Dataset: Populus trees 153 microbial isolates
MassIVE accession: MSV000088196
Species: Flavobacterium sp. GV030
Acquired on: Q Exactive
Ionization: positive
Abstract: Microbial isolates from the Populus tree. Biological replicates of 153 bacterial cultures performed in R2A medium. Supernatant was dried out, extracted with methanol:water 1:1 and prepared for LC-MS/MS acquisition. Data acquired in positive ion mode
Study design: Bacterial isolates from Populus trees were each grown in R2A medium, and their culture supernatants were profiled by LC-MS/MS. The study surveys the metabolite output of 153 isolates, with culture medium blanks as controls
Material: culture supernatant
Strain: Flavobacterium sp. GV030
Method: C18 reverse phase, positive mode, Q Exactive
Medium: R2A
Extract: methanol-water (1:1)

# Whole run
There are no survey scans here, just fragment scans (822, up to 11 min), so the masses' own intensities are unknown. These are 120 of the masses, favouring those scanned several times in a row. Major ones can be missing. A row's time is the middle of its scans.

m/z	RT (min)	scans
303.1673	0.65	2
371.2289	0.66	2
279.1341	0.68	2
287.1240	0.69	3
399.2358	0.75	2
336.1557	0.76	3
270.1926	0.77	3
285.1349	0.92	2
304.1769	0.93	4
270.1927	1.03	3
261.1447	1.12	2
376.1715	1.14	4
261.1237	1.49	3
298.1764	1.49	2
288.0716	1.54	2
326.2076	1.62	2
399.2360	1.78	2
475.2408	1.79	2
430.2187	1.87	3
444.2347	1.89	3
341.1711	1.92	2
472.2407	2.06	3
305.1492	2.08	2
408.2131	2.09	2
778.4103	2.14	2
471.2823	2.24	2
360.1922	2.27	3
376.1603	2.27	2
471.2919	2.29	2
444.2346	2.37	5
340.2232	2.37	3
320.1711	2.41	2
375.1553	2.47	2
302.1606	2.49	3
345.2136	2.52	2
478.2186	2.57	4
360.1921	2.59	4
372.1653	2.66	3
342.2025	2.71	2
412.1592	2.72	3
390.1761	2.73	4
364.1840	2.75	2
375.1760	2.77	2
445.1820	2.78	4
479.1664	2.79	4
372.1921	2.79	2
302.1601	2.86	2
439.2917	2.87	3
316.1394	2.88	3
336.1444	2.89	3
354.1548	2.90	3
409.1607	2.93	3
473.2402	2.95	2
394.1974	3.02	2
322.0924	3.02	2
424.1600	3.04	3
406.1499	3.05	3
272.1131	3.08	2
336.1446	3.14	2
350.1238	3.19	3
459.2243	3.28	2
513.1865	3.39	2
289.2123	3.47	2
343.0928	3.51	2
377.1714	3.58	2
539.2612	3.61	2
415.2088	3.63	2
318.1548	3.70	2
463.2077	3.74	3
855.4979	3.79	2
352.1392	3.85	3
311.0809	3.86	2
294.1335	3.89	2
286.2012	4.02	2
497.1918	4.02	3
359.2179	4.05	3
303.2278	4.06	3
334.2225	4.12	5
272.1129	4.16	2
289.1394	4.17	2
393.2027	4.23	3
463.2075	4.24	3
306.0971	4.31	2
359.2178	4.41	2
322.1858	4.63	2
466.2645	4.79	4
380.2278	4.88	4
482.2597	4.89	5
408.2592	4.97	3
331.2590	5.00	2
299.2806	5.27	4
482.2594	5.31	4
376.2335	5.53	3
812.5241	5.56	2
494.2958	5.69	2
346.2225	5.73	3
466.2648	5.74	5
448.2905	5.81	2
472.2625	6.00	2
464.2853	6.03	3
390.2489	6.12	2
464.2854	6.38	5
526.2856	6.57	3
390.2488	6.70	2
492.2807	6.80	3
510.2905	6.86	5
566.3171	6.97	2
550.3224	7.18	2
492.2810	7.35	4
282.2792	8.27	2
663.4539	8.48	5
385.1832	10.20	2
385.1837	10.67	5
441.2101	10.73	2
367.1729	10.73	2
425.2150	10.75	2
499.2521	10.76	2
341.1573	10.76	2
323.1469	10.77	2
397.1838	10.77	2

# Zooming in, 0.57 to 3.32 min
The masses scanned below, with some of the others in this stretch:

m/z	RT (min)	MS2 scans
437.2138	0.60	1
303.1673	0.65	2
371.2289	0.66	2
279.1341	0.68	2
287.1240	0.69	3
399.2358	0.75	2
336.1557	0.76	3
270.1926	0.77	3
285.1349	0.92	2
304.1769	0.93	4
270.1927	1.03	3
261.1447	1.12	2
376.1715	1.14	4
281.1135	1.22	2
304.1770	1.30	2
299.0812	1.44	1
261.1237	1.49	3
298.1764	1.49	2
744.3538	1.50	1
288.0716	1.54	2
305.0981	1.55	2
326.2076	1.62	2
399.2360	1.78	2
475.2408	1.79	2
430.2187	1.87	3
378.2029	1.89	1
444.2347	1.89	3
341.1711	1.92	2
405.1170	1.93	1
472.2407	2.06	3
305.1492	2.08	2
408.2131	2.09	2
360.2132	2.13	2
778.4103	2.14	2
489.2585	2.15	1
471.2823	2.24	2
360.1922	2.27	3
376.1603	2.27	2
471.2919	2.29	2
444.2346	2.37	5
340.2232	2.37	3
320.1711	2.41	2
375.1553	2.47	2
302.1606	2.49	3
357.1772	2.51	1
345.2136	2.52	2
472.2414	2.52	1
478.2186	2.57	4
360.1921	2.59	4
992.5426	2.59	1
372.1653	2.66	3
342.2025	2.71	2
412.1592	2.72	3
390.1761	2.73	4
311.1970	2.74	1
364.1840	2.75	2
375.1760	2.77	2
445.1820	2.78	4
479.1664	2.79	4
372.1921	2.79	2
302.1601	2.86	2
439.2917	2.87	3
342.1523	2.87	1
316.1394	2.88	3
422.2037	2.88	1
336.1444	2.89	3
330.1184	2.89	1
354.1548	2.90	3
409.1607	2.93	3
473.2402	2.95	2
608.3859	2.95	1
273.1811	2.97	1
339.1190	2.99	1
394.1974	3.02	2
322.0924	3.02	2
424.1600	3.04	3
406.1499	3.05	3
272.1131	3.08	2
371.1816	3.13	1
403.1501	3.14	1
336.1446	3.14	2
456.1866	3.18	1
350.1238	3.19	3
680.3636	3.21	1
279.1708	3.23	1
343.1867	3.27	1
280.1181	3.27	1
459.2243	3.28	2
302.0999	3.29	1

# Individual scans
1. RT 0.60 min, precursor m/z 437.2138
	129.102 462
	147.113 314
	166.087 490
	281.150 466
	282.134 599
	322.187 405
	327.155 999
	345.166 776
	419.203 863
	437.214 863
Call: Mass differences fit H2O to 419.203. By mass alone: 147.113 C6H15N2O2+, 129.102 C6H13N2O+. Ranked ion formulas (unconfirmed): C19H29N6O6+, score 0.21.

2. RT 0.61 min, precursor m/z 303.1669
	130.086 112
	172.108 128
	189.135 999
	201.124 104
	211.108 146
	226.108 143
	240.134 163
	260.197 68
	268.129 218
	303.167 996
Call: Best ion formula, uncertain: C12H23N4O5+. The call may need more than this one scan.
Peak formulas, by exact mass: 130.086: C6H12NO2+; 172.108: C7H14N3O2+; 189.135: C7H17N4O2+; 201.124: C9H17N2O3+; 211.108: C10H15N2O3+ (C2H8N2O2 lost); 226.108: C11H16NO4+ (CH7N3O lost); 240.134: C11H18N3O3+ (CH5NO2 lost); 268.129: C12H18N3O4+ (H2O + NH3 lost); 303.167: precursor

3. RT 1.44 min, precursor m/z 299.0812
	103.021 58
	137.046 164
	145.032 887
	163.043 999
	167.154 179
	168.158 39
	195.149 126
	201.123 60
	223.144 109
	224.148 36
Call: Tentatively 5'-Methylthioinosine, CSCC1OC(n2cnc3c(=O)[nH]cnc32)C(O)C1O or a related isomer (C11H14N4O4S, [M+H]+).
Peak formulas, by exact mass: 103.021: C4H7OS+; 137.046: C5H5N4O+; 145.032: C6H9O2S+; 163.043: C6H11O3S+
Chance of each structure for C11H14N4O4S [M+H]+: 5'-Methylthioinosine, CSCC1OC(n2cnc3c(=O)[nH]cnc32)C(O)C1O, p=0.26; CSC1OC(Cn2cnc3c(=O)[nH]cnc32)C(O)C1O, p=0.04; CSC1C(O)C(CO)OC1n1cnc2c(=O)[nH]cnc21, p=0.03; other, p=0.67

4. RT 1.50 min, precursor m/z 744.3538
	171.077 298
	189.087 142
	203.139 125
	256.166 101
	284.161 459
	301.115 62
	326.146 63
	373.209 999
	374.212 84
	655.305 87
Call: Best ion formula, uncertain: C30H50N9O13+.
Peak formulas, by exact mass: 171.077: C7H11N2O3+; 189.087: C7H13N2O4+; 203.139: C9H19N2O3+; 256.166: C12H22N3O3+; 284.161: C13H22N3O4+; 655.305: C27H43N8O11+ (C3H7NO2 lost)

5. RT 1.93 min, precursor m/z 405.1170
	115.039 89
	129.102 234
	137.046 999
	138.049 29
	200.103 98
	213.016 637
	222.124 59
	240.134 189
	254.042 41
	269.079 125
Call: By mass alone: 137.046 C5H5N4O+, 129.102 C6H13N2O+, 115.039 C5H7O3+. Ranked ion formulas (unconfirmed): C14H22N4O8P+, score 0.34.

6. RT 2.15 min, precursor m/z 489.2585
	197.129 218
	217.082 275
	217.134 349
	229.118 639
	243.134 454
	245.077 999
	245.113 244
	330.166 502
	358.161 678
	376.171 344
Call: Likely formula C21H36N4O9 ([M+H]+, ion C21H37N4O9+).
Peak formulas, by exact mass: 197.129: C10H17N2O2+; 217.082: C8H13N2O5+; 217.134: C13H17N2O+; 229.118: C10H17N2O4+; 243.134: C11H19N2O4+; 245.077: C9H13N2O6+; 245.113: C10H17N2O5+; 330.166: C14H24N3O6+; 358.161: C15H24N3O7+; 376.171: C15H26N3O8+

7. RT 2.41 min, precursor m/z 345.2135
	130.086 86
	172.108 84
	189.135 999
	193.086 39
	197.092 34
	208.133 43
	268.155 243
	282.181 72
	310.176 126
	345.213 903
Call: Best ion formula, uncertain: C15H29N4O5+.
Peak formulas, by exact mass: 130.086: C6H12NO2+; 172.108: C7H14N3O2+; 189.135: C7H17N4O2+; 208.133: C12H18NO2+; 268.155: C14H22NO4+ (CH7N3O lost); 282.181: C14H24N3O3+ (CH5NO2 lost); 310.176: C15H24N3O4+ (H2O + NH3 lost); 345.213: precursor

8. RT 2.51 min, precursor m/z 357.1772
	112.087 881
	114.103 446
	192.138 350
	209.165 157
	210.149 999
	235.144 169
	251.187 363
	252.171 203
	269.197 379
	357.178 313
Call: Ranked ion formulas (unconfirmed): C15H25N4O6+, score 0.55. Top candidate: [M+H]+ of C15H24N4O6. If C15H25N4O6+: assigned ions: 269.197 C13H25N4O2+, 252.171 C13H22N3O2+, 251.187 C13H23N4O+, 235.144 C13H19N2O2+, 210.149 C12H20NO2+, 209.165 C12H21N2O+, 192.138 C12H18NO+, 114.103 C5H12N3+, 112.087 C5H10N3+.

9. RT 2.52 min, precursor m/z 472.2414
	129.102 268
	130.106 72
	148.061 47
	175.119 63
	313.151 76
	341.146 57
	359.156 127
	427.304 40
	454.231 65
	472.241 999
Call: Best ion formula, uncertain: C20H34N5O8+. This scan alone may not settle the call.
Peak formulas, by exact mass: 129.102: C6H13N2O+; 148.061: C5H10NO4+; 175.119: C6H15N4O2+; 313.151: C13H21N4O5+; 341.146: C14H21N4O6+; 359.156: C14H23N4O7+; 454.231: C20H32N5O7+ (H2O lost); 472.241: precursor

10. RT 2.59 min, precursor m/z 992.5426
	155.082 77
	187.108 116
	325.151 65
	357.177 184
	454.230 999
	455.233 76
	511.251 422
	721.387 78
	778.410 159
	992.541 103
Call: By mass alone: 155.082 C7H11N2O2+.

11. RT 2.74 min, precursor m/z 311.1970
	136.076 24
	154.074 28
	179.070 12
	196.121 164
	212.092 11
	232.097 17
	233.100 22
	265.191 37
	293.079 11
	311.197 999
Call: Likely formula C16H26N2O4 ([M+H]+, ion C16H27N2O4+).
Peak formulas, by exact mass: 136.076: C8H10NO+; 154.074: C7H10N2O2+•; 179.070: C10H11O3+; 196.121: C10H16N2O2+•; 212.092: C10H14NO4+ (C6H13N lost); 265.191: C15H25N2O2+ (CH2O2 lost); 311.197: precursor

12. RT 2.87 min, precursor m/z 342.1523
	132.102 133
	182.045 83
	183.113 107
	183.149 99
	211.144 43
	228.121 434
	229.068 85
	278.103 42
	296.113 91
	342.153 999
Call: Likely formula C14H25NO7 ([M+Na]+, ion C14H25NNaO7+). Another ion of the same compound would help confirm this.
Peak formulas, by exact mass: 132.102: C6H14NO2+; 182.045: C8H8NO4+; 228.121: C9H19NNaO4+; 229.068: C8H14NaO6+; 342.153: precursor

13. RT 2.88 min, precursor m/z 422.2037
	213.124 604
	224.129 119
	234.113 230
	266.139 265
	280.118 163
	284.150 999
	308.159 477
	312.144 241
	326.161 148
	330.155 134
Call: Unassigned.

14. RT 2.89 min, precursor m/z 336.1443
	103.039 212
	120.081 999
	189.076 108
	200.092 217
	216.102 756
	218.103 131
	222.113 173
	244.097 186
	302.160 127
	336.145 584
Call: Composition C17H22NO6+; not identified further. Class: Carboxylic acids and derivatives.
Peak formulas, by exact mass: 103.039: C4H7O3+; 120.081: C8H10N+; 189.076: C8H13O5+; 200.092: C9H14NO4+; 216.102: C13H14NO2+; 218.103: C9H16NO5+; 222.113: C12H16NO3+; 244.097: C14H14NO3+ (C3H8O3 lost); 336.145: precursor

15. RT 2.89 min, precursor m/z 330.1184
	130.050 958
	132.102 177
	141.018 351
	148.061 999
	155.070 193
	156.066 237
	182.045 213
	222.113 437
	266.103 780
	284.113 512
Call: Likely formula C14H19NO8 ([M+H]+, ion C14H20NO8+). Class: Carboxylic acids and derivatives.
Peak formulas, by exact mass: 130.050: C5H8NO3+; 132.102: C6H14NO2+; 141.018: C6H5O4+; 148.061: C5H10NO4+; 155.070: C8H11O3+; 156.066: C7H10NO3+; 182.045: C8H8NO4+; 222.113: C12H16NO3+; 266.103: C13H16NO5+ (CH2O2 + H2O lost); 284.113: C13H18NO6+ (CH2O2 lost)

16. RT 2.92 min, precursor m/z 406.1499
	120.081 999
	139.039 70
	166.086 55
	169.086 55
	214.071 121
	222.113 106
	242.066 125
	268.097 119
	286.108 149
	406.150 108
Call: Best ion formula, uncertain: C20H24NO8+.
Peak formulas, by exact mass: 120.081: C8H10N+; 139.039: C7H7O3+; 166.086: C9H12NO2+; 169.086: C9H13O3+; 214.071: C9H12NO5+; 222.113: C12H16NO3+; 242.066: C10H12NO6+; 268.097: C16H14NO3+; 286.108: C16H16NO4+; 406.150: precursor

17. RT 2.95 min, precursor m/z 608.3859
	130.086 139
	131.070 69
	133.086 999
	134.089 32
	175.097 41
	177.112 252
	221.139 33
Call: Composition C26H58NO14+; not identified further.
Peak formulas, by exact mass: 131.070: C6H11O3+; 133.086: C6H13O3+; 175.097: C8H15O4+; 177.112: C8H17O4+

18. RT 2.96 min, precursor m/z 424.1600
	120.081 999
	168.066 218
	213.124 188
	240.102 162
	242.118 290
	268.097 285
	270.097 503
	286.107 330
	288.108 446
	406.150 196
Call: Composition C20H26NO9+; not identified further. Class: Carboxylic acids and derivatives.
Peak formulas, by exact mass: 120.081: C8H10N+; 168.066: C8H10NO3+; 240.102: C15H14NO2+; 242.118: C15H16NO2+; 270.097: C12H16NO6+; 286.107: C16H16NO4+; 288.108: C12H18NO7+; 406.150: C20H24NO8+ (H2O lost)

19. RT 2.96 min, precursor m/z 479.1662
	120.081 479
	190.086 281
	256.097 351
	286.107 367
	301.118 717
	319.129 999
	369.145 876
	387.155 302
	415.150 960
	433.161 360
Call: Best ion formula, uncertain: C22H27N2O10+.
Peak formulas, by exact mass: 120.081: C8H10N+; 190.086: C11H12NO2+; 256.097: C15H14NO3+; 286.107: C16H16NO4+; 301.118: C16H17N2O4+; 319.129: C16H19N2O5+; 369.145: C20H21N2O5+; 387.155: C20H23N2O6+ (C2H4O4 lost); 415.150: C21H23N2O7+ (CH2O2 + H2O lost); 433.161: C21H25N2O8+ (CH2O2 lost)

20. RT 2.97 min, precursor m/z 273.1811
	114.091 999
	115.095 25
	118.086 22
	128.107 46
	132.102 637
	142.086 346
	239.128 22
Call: Likely formula C13H24N2O4 ([M+H]+, ion C13H25N2O4+). Class: Carboxylic acids and derivatives.
Peak formulas, by exact mass: 114.091: C6H12NO+; 128.107: C7H14NO+; 132.102: C6H14NO2+; 142.086: C7H12NO2+

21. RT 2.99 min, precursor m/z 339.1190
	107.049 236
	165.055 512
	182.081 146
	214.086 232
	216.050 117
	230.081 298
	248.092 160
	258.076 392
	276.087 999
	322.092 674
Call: Composition C15H19N2O7+; not identified further. Class: Carboxylic acids and derivatives.
Peak formulas, by exact mass: 107.049: C7H7O+; 165.055: C9H9O3+; 182.081: C9H12NO3+; 214.086: C13H12NO2+; 216.050: C8H10NO6+; 230.081: C13H12NO3+; 248.092: C13H14NO4+ (C2H5NO3 lost); 258.076: C14H12NO4+; 276.087: C14H14NO5+ (CH5NO2 lost); 322.092: C15H16NO7+ (NH3 lost)

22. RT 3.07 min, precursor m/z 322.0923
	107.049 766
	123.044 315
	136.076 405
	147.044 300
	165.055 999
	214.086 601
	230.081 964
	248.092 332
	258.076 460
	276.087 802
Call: Composition C15H16NO7+; not identified further.
Peak formulas, by exact mass: 107.049: C7H7O+; 123.044: C7H7O2+; 136.076: C8H10NO+; 147.044: C9H7O2+; 165.055: C9H9O3+; 214.086: C13H12NO2+; 230.081: C13H12NO3+ (C2H4O4 lost); 248.092: C13H14NO4+ (C2H2O3 lost); 258.076: C14H12NO4+ (CH2O2 + H2O lost); 276.087: C14H14NO5+ (CH2O2 lost)

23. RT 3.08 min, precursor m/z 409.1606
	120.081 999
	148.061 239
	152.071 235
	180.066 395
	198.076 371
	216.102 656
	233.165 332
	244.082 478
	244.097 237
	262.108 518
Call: Tentatively O=C(O)CCCC(=O)NC(CCC(=O)O)C(=O)NC(Cc1ccccc1)C(=O)O or a related isomer (C19H24N2O8, [M+H]+).
Peak formulas, by exact mass: 120.081: C8H10N+; 148.061: C5H10NO4+; 152.071: C8H10NO2+; 180.066: C9H10NO3+; 198.076: C9H12NO4+; 216.102: C13H14NO2+; 233.165: C14H21N2O+; 244.082: C10H14NO6+; 244.097: C14H14NO3+; 262.108: C14H16NO4+
Chance of each structure for C19H24N2O8 [M+H]+: O=C(O)CCCC(=O)NC(CCC(=O)O)C(=O)NC(Cc1ccccc1)C(=O)O, p=0.33; other, p=0.67

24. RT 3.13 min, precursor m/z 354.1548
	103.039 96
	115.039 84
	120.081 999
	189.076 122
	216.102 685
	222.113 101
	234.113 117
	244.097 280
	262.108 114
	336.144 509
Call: Likely formula C17H23NO7 ([M+H]+, ion C17H24NO7+).
Peak formulas, by exact mass: 103.039: C4H7O3+; 115.039: C5H7O3+; 120.081: C8H10N+; 189.076: C8H13O5+; 216.102: C13H14NO2+; 222.113: C12H16NO3+; 234.113: C13H16NO3+; 244.097: C14H14NO3+; 262.108: C14H16NO4+ (C3H8O3 lost); 336.144: C17H22NO6+ (H2O lost)

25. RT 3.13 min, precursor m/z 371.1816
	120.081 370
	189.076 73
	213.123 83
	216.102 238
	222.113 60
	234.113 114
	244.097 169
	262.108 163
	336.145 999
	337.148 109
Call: Likely formula C17H23NO7 ([M+NH4]+, ion C17H27N2O7+). Class: Carboxylic acids and derivatives.
Peak formulas, by exact mass: 120.081: C8H10N+; 189.076: C8H13O5+; 213.123: C10H17N2O3+; 222.113: C12H16NO3+; 234.113: C13H16NO3+; 244.097: C14H14NO3+; 262.108: C14H16NO4+; 336.145: C17H22NO6+ (H2O + NH3 lost)

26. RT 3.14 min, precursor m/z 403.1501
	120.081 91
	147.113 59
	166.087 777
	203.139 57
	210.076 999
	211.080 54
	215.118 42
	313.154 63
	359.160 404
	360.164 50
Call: Likely formula C20H22N2O7 ([M+H]+, ion C20H23N2O7+).
Peak formulas, by exact mass: 120.081: C8H10N+; 147.113: C6H15N2O2+; 166.087: C9H12NO2+; 210.076: C10H12NO4+; 215.118: C13H15N2O+; 313.154: C18H21N2O3+ (C2H2O4 lost); 359.160: C19H23N2O5+ (CO2 lost)

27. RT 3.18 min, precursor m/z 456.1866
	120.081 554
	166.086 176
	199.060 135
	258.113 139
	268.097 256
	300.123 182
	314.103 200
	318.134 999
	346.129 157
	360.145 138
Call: Best ion formula, uncertain: C21H30NO10+.
Peak formulas, by exact mass: 120.081: C8H10N+; 166.086: C9H12NO2+; 199.060: C9H11O5+; 258.113: C15H16NO3+; 318.134: C17H20NO5+; 346.129: C18H20NO6+; 360.145: C19H22NO6+

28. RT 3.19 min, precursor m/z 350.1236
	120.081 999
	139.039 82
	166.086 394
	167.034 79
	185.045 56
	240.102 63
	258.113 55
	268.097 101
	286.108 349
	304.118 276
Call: Likely formula C17H19NO7 ([M+H]+, ion C17H20NO7+).
Peak formulas, by exact mass: 120.081: C8H10N+; 139.039: C7H7O3+; 166.086: C9H12NO2+; 167.034: C8H7O4+; 185.045: C8H9O5+; 240.102: C15H14NO2+; 258.113: C15H16NO3+ (C2H4O4 lost); 268.097: C16H14NO3+; 286.108: C16H16NO4+ (CH2O2 + H2O lost); 304.118: C16H18NO5+ (CH2O2 lost)

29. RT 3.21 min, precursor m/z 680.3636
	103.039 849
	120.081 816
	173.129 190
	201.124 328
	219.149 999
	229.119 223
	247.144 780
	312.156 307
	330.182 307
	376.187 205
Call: By mass alone: 173.129 C8H17N2O2+, 120.081 C8H10N+, 103.039 C4H7O3+.

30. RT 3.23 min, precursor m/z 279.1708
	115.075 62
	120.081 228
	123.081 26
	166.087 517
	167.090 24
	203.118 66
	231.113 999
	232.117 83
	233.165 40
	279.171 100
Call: Composition C15H23N2O3+; not identified further.
Peak formulas, by exact mass: 115.075: C6H11O2+; 120.081: C8H10N+; 166.087: C9H12NO2+; 203.118: C12H15N2O+ (C3H8O2 lost); 231.113: C13H15N2O2+; 233.165: C14H21N2O+ (CH2O2 lost); 279.171: precursor

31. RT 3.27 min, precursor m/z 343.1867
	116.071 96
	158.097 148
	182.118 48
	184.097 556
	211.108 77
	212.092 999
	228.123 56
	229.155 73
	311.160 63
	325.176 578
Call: Likely formula C16H26N2O6 ([M+H]+, ion C16H27N2O6+).
Peak formulas, by exact mass: 116.071: C5H10NO2+; 158.097: C11H12N+; 182.118: C10H16NO2+; 184.097: C9H14NO3+; 211.108: C10H15N2O3+; 212.092: C10H14NO4+; 228.123: C11H18NO4+; 229.155: C11H21N2O3+; 311.160: C15H23N2O5+ (CH4O lost); 325.176: C16H25N2O5+ (H2O lost)
Chance of each structure for C16H26N2O6 [M+H]+: CCC(C)C(NC(=O)C1CCCN1C(=O)CCCC(=O)O)C(=O)O (in silico), p=0.07; CC(C)CC(NC(=O)C1CCCN1C(=O)CCCC(=O)O)C(=O)O (in silico), p=0.05; other, p=0.88

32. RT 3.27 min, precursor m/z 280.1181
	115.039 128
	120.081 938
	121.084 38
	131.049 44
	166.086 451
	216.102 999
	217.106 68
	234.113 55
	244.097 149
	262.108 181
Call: Likely formula C14H17NO5 ([M+H]+, ion C14H18NO5+).
Peak formulas, by exact mass: 115.039: C5H7O3+; 120.081: C8H10N+; 131.049: C9H7O+; 166.086: C9H12NO2+; 216.102: C13H14NO2+ (CH2O2 + H2O lost); 234.113: C13H16NO3+ (CH2O2 lost); 244.097: C14H14NO3+ (2 H2O lost); 262.108: C14H16NO4+ (H2O lost)
Chance of each structure for C14H17NO5 [M+H]+: 5-[[(1S)-1-carboxy-2-phenylethyl]amino]-5-oxopentanoic acid, O=C(O)CCCC(=O)NC(Cc1ccccc1)C(=O)O, p=0.14; CC(CC(=O)NC(Cc1ccccc1)C(=O)O)C(=O)O (in silico), p=0.04; CC(CC(=O)O)C(=O)NC(Cc1ccccc1)C(=O)O (in silico), p=0.04; other, p=0.78

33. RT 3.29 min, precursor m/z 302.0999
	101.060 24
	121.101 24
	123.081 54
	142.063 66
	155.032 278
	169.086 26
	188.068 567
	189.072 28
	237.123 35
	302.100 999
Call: Comes out with scan 32, and together they fit one molecule, C14H17NO5, as [M+H]+ there and [M+Na]+ here. The ion is then C14H17NNaO5+.
Peak formulas, by exact mass: 101.060: C5H9O2+; 121.101: C9H13+; 123.081: C8H11O+; 142.063: C8H9NNa+; 155.032: C5H8NaO4+; 169.086: C9H13O3+; 188.068: C9H11NNaO2+; 302.100: precursor

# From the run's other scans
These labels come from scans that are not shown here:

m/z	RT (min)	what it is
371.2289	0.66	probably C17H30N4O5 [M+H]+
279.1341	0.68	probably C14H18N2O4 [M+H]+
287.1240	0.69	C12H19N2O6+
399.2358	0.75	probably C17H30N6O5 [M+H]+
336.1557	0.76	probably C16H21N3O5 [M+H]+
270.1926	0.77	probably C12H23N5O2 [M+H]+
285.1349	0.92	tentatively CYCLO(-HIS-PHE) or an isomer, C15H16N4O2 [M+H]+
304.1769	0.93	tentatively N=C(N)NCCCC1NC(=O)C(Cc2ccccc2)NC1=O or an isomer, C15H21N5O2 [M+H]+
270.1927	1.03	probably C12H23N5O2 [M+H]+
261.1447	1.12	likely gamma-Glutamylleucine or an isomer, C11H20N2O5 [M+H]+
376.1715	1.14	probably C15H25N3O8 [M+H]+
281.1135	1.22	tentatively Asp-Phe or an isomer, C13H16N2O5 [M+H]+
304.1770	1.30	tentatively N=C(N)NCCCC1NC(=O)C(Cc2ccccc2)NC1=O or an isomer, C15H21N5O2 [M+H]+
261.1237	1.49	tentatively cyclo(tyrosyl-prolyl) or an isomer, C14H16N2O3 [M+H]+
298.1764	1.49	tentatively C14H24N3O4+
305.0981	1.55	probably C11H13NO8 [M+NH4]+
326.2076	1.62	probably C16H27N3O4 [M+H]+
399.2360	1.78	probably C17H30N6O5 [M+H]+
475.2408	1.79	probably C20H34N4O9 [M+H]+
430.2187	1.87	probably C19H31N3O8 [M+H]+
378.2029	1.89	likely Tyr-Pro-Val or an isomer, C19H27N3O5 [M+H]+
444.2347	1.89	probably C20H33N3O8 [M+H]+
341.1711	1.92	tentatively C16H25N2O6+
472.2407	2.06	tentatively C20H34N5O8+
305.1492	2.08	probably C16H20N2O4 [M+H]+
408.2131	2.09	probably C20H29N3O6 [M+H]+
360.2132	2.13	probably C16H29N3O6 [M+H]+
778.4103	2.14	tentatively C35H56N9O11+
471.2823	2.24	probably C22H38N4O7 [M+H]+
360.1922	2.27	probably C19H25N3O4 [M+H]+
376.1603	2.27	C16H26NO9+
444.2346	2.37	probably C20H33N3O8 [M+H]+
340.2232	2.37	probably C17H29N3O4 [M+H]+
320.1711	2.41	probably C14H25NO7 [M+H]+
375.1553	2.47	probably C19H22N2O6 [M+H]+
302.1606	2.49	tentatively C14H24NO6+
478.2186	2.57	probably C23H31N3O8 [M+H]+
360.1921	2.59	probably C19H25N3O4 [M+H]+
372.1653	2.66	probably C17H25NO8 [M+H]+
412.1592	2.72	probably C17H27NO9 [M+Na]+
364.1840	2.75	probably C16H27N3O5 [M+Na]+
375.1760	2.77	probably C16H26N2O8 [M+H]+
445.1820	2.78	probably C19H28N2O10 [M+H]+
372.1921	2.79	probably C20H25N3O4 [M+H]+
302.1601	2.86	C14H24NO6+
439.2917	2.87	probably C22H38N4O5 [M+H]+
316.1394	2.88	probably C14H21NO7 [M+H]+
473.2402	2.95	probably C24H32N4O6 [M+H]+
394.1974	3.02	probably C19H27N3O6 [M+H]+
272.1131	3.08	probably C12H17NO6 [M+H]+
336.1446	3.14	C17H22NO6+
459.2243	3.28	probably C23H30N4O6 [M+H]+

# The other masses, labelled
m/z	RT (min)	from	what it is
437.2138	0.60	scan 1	unknown
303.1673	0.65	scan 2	tentatively C12H23N4O5+
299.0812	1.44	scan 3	tentatively 5'-Methylthioinosine or an isomer, C11H14N4O4S [M+H]+
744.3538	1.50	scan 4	tentatively C30H50N9O13+
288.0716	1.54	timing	probably [M+H]+ of the molecule that gives 305.0981 (C11H13NO8)
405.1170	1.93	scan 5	unknown
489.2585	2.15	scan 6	probably C21H36N4O9 [M+H]+
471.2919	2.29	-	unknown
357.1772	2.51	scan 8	unknown
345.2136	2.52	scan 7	tentatively C15H29N4O5+
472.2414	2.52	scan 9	tentatively C20H34N5O8+
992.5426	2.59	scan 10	unknown
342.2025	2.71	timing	probably [M+H]+ of the molecule that gives 364.1840 (C16H27N3O5)
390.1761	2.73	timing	probably [M+H]+ of the molecule that gives 412.1592 (C17H27NO9)
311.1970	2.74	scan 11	probably C16H26N2O4 [M+H]+
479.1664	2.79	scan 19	tentatively C22H27N2O10+
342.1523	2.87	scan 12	probably C14H25NO7 [M+Na]+
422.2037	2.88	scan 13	unknown
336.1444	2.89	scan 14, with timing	probably [M+H-H2O]+ of the molecule that gives 354.1548 (C17H23NO7)
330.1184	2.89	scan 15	probably C14H19NO8 [M+H]+
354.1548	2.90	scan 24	probably C17H23NO7 [M+H]+
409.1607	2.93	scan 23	tentatively O=C(O)CCCC(=O)NC(CCC(=O)O)C(=O)NC(Cc1ccccc1)C(=O)O or an isomer, C19H24N2O8 [M+H]+
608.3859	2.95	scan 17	C26H58NO14+, in a PEG-type series, so probably a contaminant
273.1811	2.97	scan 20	probably C13H24N2O4 [M+H]+
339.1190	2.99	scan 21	C15H19N2O7+
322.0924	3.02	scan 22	C15H16NO7+
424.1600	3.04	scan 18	C20H26NO9+
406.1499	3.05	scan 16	tentatively C20H24NO8+
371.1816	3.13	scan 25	probably C17H23NO7 [M+NH4]+
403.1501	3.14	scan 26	probably C20H22N2O7 [M+H]+
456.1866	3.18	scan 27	tentatively C21H30NO10+
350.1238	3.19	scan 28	probably C17H19NO7 [M+H]+
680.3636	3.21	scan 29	unknown
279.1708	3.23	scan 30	C15H23N2O3+
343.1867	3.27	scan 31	probably C16H26N2O6 [M+H]+
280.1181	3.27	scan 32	probably C14H17NO5 [M+H]+
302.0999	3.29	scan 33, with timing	probably [M+Na]+ of the molecule that gives 280.1181 (C14H17NO5)

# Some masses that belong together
- At 1.55 min, 2 masses probably come from one molecule, C11H13NO8: 305.0981 [M+NH4]+ and 288.0716 [M+H]+.
- At 2.72 min, 2 masses probably come from one molecule, C17H27NO9: 412.1592 [M+Na]+ and 390.1761 [M+H]+.
- At 2.75 min, 2 masses probably come from one molecule, C16H27N3O5: 364.1840 [M+Na]+ and 342.2025 [M+H]+.
- At 2.90 min, 2 masses probably come from one molecule, C17H23NO7: 354.1548 [M+H]+ and 336.1444 [M+H-H2O]+.
- At 3.27 min, 2 masses probably come from one molecule, C14H17NO5: 280.1181 [M+H]+ and 302.0999 [M+Na]+.